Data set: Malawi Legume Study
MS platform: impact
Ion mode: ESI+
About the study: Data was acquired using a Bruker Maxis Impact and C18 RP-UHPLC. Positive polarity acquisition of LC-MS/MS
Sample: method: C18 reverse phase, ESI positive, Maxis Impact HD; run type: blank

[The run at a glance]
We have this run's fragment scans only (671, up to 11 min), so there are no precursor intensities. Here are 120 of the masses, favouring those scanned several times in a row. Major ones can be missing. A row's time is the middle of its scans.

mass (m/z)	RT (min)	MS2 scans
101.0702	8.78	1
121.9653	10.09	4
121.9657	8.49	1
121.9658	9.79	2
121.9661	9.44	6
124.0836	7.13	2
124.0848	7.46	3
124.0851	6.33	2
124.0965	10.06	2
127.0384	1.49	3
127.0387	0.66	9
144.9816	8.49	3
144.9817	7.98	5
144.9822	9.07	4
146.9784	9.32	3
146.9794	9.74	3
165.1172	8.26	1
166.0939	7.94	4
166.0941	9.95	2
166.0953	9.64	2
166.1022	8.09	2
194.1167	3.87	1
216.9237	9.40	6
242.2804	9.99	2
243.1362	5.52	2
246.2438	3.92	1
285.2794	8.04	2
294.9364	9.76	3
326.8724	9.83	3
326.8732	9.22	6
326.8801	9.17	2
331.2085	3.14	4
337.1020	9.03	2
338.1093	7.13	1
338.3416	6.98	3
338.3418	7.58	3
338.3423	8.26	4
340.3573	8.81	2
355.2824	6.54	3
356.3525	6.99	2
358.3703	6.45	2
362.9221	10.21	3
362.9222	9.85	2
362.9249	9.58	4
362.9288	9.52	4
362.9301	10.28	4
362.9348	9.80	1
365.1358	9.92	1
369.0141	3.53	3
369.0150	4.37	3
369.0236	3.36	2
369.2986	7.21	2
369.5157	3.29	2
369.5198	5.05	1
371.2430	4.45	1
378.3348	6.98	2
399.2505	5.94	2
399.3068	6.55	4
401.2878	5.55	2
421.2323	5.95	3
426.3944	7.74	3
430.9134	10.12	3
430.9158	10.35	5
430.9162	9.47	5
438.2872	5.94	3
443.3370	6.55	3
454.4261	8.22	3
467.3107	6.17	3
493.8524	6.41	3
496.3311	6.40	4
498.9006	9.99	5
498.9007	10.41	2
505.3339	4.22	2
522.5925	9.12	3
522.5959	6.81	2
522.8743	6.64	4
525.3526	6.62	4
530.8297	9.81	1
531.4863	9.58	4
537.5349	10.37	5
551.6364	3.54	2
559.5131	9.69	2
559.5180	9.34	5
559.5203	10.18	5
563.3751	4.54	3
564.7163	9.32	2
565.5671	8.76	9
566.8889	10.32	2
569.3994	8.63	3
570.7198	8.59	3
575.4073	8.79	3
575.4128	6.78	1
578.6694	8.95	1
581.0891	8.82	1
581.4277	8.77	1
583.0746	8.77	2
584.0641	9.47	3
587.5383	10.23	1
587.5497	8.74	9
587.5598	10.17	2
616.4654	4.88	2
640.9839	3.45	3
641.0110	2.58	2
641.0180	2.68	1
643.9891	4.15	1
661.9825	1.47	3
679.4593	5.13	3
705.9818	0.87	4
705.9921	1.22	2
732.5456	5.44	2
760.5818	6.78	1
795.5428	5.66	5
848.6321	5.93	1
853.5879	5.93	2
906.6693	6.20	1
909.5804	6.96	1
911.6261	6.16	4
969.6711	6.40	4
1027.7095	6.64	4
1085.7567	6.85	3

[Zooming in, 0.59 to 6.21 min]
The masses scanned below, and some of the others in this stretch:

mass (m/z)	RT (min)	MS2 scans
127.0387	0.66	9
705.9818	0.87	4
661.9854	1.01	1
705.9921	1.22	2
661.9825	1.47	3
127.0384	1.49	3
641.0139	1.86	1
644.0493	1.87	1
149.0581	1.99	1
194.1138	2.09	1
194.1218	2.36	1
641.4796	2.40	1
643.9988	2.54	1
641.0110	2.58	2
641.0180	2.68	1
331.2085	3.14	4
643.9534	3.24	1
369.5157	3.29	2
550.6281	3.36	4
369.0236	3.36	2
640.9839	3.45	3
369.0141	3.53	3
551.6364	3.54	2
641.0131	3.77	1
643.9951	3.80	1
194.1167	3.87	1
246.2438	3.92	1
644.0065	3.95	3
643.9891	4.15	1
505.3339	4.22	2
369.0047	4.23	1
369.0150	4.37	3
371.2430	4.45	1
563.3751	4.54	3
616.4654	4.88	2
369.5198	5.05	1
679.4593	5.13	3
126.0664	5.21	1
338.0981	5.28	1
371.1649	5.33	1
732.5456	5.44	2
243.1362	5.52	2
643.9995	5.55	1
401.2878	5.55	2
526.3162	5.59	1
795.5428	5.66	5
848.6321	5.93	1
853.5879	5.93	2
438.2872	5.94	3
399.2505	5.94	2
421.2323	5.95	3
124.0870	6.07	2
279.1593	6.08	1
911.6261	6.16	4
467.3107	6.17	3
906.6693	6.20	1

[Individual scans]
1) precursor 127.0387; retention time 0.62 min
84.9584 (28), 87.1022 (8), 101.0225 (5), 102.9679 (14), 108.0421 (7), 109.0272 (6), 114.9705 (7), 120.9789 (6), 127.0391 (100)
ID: Likely inorganic or metal-containing ion. Confidence 0.80.

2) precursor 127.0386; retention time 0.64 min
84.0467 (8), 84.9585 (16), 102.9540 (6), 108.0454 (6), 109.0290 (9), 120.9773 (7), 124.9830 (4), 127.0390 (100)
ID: Best ion formula, uncertain: C6H7O3+.

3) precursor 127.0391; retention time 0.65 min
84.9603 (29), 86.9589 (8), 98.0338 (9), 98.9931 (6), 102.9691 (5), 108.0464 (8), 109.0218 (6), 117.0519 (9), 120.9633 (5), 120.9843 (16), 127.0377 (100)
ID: Best ion formula, uncertain: C6H7O3+. The call may need more than this one scan.

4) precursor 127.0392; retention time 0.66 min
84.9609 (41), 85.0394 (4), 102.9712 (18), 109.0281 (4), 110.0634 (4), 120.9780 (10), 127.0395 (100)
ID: Best ion formula, uncertain: C6H7O3+.

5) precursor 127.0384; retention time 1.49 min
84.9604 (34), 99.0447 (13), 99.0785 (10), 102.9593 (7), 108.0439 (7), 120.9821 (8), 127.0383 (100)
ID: Best ion formula, uncertain: C6H7O3+. A better scan would help confirm this.

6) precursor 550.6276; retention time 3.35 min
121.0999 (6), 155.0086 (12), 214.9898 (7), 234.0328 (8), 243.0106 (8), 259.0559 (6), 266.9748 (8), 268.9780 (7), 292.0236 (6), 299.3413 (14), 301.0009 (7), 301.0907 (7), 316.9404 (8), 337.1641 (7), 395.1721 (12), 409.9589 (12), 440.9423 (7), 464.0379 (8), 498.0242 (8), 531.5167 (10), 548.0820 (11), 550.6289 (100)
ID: Best ion formula, uncertain: C38H80N+.

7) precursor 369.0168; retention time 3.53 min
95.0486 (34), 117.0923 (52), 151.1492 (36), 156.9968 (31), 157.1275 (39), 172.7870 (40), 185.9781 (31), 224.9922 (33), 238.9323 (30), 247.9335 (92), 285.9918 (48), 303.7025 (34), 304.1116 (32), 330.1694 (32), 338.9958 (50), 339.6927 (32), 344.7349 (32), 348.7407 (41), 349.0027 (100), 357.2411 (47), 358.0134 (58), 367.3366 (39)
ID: Fragments with one fitting formula: 151.1492 C11H19+, 117.0923 C6H13O2+.

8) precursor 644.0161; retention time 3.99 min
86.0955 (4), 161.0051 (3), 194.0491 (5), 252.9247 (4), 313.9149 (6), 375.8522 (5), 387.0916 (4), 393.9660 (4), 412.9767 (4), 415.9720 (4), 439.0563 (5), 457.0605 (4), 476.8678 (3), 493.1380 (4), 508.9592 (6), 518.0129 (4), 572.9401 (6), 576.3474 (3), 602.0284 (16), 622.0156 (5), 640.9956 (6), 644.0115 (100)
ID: Fragments with one fitting formula: 86.0955 C5H12N+. Possible markers: 86.0955 (leucine or isoleucine immonium).

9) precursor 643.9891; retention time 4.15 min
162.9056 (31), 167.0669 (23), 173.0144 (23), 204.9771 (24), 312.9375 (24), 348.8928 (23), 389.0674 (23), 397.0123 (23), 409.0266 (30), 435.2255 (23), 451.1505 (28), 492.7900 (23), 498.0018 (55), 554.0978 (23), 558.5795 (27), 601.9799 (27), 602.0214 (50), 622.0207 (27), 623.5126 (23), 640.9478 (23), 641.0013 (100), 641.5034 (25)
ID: Precursor loses C2H2O to 601.9799.

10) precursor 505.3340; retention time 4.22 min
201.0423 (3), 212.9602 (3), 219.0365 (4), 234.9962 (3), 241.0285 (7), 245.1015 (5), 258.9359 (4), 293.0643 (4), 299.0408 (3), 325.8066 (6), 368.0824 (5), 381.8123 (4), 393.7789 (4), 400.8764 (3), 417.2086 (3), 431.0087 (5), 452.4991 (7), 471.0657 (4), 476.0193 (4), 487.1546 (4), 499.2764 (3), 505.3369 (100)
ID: Composition C24H50NaO9+; not identified further. Another ion of the same compound would help confirm this.

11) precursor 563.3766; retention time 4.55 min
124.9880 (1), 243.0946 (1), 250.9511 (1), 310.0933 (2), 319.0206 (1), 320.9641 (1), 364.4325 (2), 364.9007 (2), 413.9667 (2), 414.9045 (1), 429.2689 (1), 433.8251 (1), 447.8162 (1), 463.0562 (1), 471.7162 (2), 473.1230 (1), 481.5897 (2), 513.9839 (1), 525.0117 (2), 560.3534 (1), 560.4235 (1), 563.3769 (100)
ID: Composition C27H56NaO10+; not identified further. Another ion of the same compound would help confirm this.

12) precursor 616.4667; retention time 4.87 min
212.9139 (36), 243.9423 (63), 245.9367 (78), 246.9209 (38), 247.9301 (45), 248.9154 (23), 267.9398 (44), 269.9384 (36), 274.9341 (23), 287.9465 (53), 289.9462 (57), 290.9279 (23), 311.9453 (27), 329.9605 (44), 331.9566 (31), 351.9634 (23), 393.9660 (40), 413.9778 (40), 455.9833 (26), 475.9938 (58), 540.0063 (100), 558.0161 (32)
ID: Best ion formula, uncertain: C30H66NO11+. A better scan would help confirm this. Some main peaks are unassigned, so the spectrum may be mixed.

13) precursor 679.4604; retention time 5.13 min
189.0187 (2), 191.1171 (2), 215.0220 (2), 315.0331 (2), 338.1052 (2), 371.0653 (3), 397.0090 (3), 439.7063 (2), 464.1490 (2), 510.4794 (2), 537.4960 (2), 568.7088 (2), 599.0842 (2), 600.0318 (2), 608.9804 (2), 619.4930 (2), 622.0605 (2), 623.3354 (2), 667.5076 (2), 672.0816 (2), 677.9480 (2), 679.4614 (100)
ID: Best ion formula, uncertain: C33H68NaO12+. Another ion of the same compound would help confirm this.

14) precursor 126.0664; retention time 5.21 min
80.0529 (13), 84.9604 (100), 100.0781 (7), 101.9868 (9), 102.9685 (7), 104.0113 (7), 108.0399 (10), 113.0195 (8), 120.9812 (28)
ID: Likely formula C5H7N3O ([M+H]+, ion C5H8N3O+). Some main peaks are unassigned, so the spectrum may be mixed.

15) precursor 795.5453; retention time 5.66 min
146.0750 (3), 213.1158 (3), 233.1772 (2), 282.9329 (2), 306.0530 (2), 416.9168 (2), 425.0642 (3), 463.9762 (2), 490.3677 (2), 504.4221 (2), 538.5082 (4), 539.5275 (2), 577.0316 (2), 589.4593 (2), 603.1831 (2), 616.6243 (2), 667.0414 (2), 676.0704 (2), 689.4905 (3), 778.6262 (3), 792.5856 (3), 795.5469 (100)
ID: Best ion formula, uncertain: C39H80NaO14+. Another ion of the same compound would help confirm this.

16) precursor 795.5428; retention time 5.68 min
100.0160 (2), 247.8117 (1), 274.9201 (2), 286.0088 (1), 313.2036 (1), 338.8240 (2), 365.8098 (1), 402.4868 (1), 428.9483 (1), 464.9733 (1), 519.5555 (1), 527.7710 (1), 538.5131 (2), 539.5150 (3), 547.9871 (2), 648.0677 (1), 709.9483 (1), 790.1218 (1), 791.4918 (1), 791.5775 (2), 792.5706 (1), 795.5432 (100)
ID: Best ion formula, uncertain: C39H80NaO14+. Another ion of the same compound would help confirm this.

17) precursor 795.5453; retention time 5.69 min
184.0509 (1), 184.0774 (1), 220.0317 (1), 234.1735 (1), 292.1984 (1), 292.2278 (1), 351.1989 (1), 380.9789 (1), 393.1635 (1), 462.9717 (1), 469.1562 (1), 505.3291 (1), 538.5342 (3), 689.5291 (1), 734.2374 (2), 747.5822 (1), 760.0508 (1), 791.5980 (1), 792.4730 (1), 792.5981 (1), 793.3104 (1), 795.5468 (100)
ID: Best ion formula, uncertain: C39H80NaO14+. Another ion of the same compound would help confirm this.

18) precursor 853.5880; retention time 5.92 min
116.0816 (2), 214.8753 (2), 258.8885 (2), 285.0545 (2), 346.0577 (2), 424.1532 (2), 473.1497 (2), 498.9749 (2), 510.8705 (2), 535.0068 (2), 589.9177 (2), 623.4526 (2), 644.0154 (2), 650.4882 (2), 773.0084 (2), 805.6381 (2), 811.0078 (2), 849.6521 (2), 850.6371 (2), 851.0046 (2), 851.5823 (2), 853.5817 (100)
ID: Composition C42H86NaO15+; not identified further. Another ion of the same compound would help confirm this.

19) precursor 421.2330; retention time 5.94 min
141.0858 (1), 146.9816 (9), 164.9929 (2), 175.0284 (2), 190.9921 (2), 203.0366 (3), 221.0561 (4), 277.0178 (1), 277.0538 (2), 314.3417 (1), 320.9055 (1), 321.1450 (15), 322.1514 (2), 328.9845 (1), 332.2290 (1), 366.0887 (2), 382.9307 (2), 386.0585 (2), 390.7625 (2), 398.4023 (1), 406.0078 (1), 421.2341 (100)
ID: [M+Na]+ of C18H39O7P; best candidate, uncertain: Tri(butoxyethyl)phosphate, CCCCOCCOP(=O)(OCCOCCCC)OCCOCCCC. Confidence 0.62.
Fragment ions:
146.9816 = C2H5NaO4P+
164.9929 = C2H7NaO5P+
321.1450 = C12H27NaO6P+
421.2341 = C18H39NaO7P+ (precursor)
Chance of each structure for C18H39O7P [M+Na]+:
Tri(butoxyethyl)phosphate, CCCCOCCOP(=O)(OCCOCCCC)OCCOCCCC: 68%
none of these: 32%

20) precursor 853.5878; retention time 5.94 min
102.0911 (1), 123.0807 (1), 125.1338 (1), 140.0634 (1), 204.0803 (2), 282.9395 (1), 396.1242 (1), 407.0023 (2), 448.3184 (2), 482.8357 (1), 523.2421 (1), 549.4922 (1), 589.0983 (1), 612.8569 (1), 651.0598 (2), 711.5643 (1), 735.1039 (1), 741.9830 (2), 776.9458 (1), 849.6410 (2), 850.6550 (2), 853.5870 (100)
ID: Composition C42H86NaO15+; not identified further. Another ion of the same compound would help confirm this.

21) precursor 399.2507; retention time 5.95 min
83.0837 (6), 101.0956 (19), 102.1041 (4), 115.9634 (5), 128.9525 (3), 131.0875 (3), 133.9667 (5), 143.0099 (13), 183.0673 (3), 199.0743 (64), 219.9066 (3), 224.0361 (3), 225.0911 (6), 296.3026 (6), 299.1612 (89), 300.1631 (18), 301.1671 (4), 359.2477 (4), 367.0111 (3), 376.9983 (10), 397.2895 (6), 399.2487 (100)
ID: Elutes with scan 19, and the two masses fit one molecule, C18H39O7P, as [M+Na]+ there and [M+H]+ here. Likely Tri(butoxyethyl)phosphate, CCCCOCCOP(=O)(OCCOCCCC)OCCOCCCC or a close isomer (C18H39O7P, [M+H]+). A better scan would help confirm this. Confidence 0.83.
Fragment ions:
101.0956 = C6H13O+
143.0099 = C2H8O5P+
299.1612 = C12H28O6P+
399.2487 = C18H40O7P+ (precursor)
Chance of each structure for C18H39O7P [M+H]+:
Tri(butoxyethyl)phosphate, CCCCOCCOP(=O)(OCCOCCCC)OCCOCCCC: 57%
tris[1-(2-methylpropoxy)ethyl] phosphate, CC(C)COC(C)OP(=O)(OC(C)OCC(C)C)OC(C)OCC(C)C: 10%
none of these: 33%

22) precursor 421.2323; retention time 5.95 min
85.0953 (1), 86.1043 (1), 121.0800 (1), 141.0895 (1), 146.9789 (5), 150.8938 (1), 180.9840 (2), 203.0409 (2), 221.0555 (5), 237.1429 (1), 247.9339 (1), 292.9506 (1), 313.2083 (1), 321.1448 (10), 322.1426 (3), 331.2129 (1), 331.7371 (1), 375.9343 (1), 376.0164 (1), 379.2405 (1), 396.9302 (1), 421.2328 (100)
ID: Elutes with scan 21, and together they fit one molecule, C18H39O7P, as [M+H]+ there and [M+Na]+ here. [M+Na]+ of C18H39O7P; best candidate, uncertain: Tri(butoxyethyl)phosphate, CCCCOCCOP(=O)(OCCOCCCC)OCCOCCCC.

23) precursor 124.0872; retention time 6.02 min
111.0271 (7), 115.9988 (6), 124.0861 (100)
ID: Best ion formula, uncertain: C6H10N3+. A better scan would help confirm this.

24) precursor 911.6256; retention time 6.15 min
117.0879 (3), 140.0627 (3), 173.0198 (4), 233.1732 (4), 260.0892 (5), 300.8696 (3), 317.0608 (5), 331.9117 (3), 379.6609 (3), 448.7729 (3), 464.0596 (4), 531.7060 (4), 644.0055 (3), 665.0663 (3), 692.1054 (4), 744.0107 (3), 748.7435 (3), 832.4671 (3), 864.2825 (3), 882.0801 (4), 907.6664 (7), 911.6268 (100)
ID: Composition C45H92NaO16+; not identified further. Another ion of the same compound would help confirm this.

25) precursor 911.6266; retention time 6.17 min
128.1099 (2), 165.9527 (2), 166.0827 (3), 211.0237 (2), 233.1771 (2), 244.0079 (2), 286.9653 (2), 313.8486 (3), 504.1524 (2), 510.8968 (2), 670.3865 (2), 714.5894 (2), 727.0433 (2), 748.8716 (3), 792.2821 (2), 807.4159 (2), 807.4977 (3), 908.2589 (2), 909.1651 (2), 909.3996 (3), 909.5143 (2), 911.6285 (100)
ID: Composition C45H92NaO16+; not identified further. Another ion of the same compound would help confirm this.

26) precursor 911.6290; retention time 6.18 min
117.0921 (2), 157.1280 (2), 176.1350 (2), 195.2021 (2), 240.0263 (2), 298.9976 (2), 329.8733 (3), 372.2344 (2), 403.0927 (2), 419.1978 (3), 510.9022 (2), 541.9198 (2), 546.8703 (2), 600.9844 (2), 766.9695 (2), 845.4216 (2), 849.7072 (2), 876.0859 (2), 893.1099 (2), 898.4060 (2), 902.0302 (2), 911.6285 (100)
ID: Composition C45H92NaO16+; not identified further. Another ion of the same compound would help confirm this.

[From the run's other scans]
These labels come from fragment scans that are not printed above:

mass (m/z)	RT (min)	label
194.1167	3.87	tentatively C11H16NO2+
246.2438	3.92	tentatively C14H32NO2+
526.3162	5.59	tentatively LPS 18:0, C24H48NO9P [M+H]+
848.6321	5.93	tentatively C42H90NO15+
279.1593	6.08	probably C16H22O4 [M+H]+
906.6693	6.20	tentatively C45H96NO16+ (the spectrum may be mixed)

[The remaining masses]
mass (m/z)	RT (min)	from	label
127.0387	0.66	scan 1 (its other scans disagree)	probably an inorganic or metal-containing ion
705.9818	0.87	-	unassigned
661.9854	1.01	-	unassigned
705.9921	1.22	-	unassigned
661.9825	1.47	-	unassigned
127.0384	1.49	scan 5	tentatively C6H7O3+
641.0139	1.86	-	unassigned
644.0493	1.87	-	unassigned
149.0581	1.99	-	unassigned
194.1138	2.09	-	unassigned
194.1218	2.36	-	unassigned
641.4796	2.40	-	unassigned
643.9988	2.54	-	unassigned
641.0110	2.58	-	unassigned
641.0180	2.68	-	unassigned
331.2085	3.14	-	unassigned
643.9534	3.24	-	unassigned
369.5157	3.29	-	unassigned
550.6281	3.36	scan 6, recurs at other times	tentatively C38H80N+ (perhaps background, or a peak's tail)
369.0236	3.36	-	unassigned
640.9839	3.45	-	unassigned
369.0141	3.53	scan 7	unassigned
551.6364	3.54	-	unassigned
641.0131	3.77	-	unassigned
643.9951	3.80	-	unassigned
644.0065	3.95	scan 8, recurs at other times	unassigned (perhaps background, or a peak's tail)
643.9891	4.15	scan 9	unassigned
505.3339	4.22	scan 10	probably C24H50NaO9+
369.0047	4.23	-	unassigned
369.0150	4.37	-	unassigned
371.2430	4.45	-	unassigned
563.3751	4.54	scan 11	probably C27H56NaO10+
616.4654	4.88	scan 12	tentatively C30H66NO11+ (the spectrum may be mixed)
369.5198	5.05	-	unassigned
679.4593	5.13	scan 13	tentatively C33H68NaO12+
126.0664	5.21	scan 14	probably C5H7N3O [M+H]+ (the spectrum may be mixed)
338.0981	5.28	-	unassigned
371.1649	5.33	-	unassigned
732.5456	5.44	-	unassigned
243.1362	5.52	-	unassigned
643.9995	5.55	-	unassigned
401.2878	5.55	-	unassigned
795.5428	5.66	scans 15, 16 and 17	tentatively C39H80NaO14+
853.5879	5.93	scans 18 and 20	probably C42H86NaO15+
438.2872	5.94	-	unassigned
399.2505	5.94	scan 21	likely Tri(butoxyethyl)phosphate or an isomer, C18H39O7P [M+H]+, usually a lab contaminant
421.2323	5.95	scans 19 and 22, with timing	probably [M+Na]+ of the molecule that gives 399.2505 (likely Tri(butoxyethyl)phosphate or an isomer), usually a lab contaminant
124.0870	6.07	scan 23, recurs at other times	tentatively C6H10N3+ (perhaps background, or a peak's tail)
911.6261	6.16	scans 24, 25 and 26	probably C45H92NaO16+
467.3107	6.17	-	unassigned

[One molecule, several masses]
- At 5.94 min, 2 masses probably come from one molecule, likely Tri(butoxyethyl)phosphate or an isomer (C18H39O7P), usually a lab contaminant: 399.2505 [M+H]+ and 421.2323 [M+Na]+.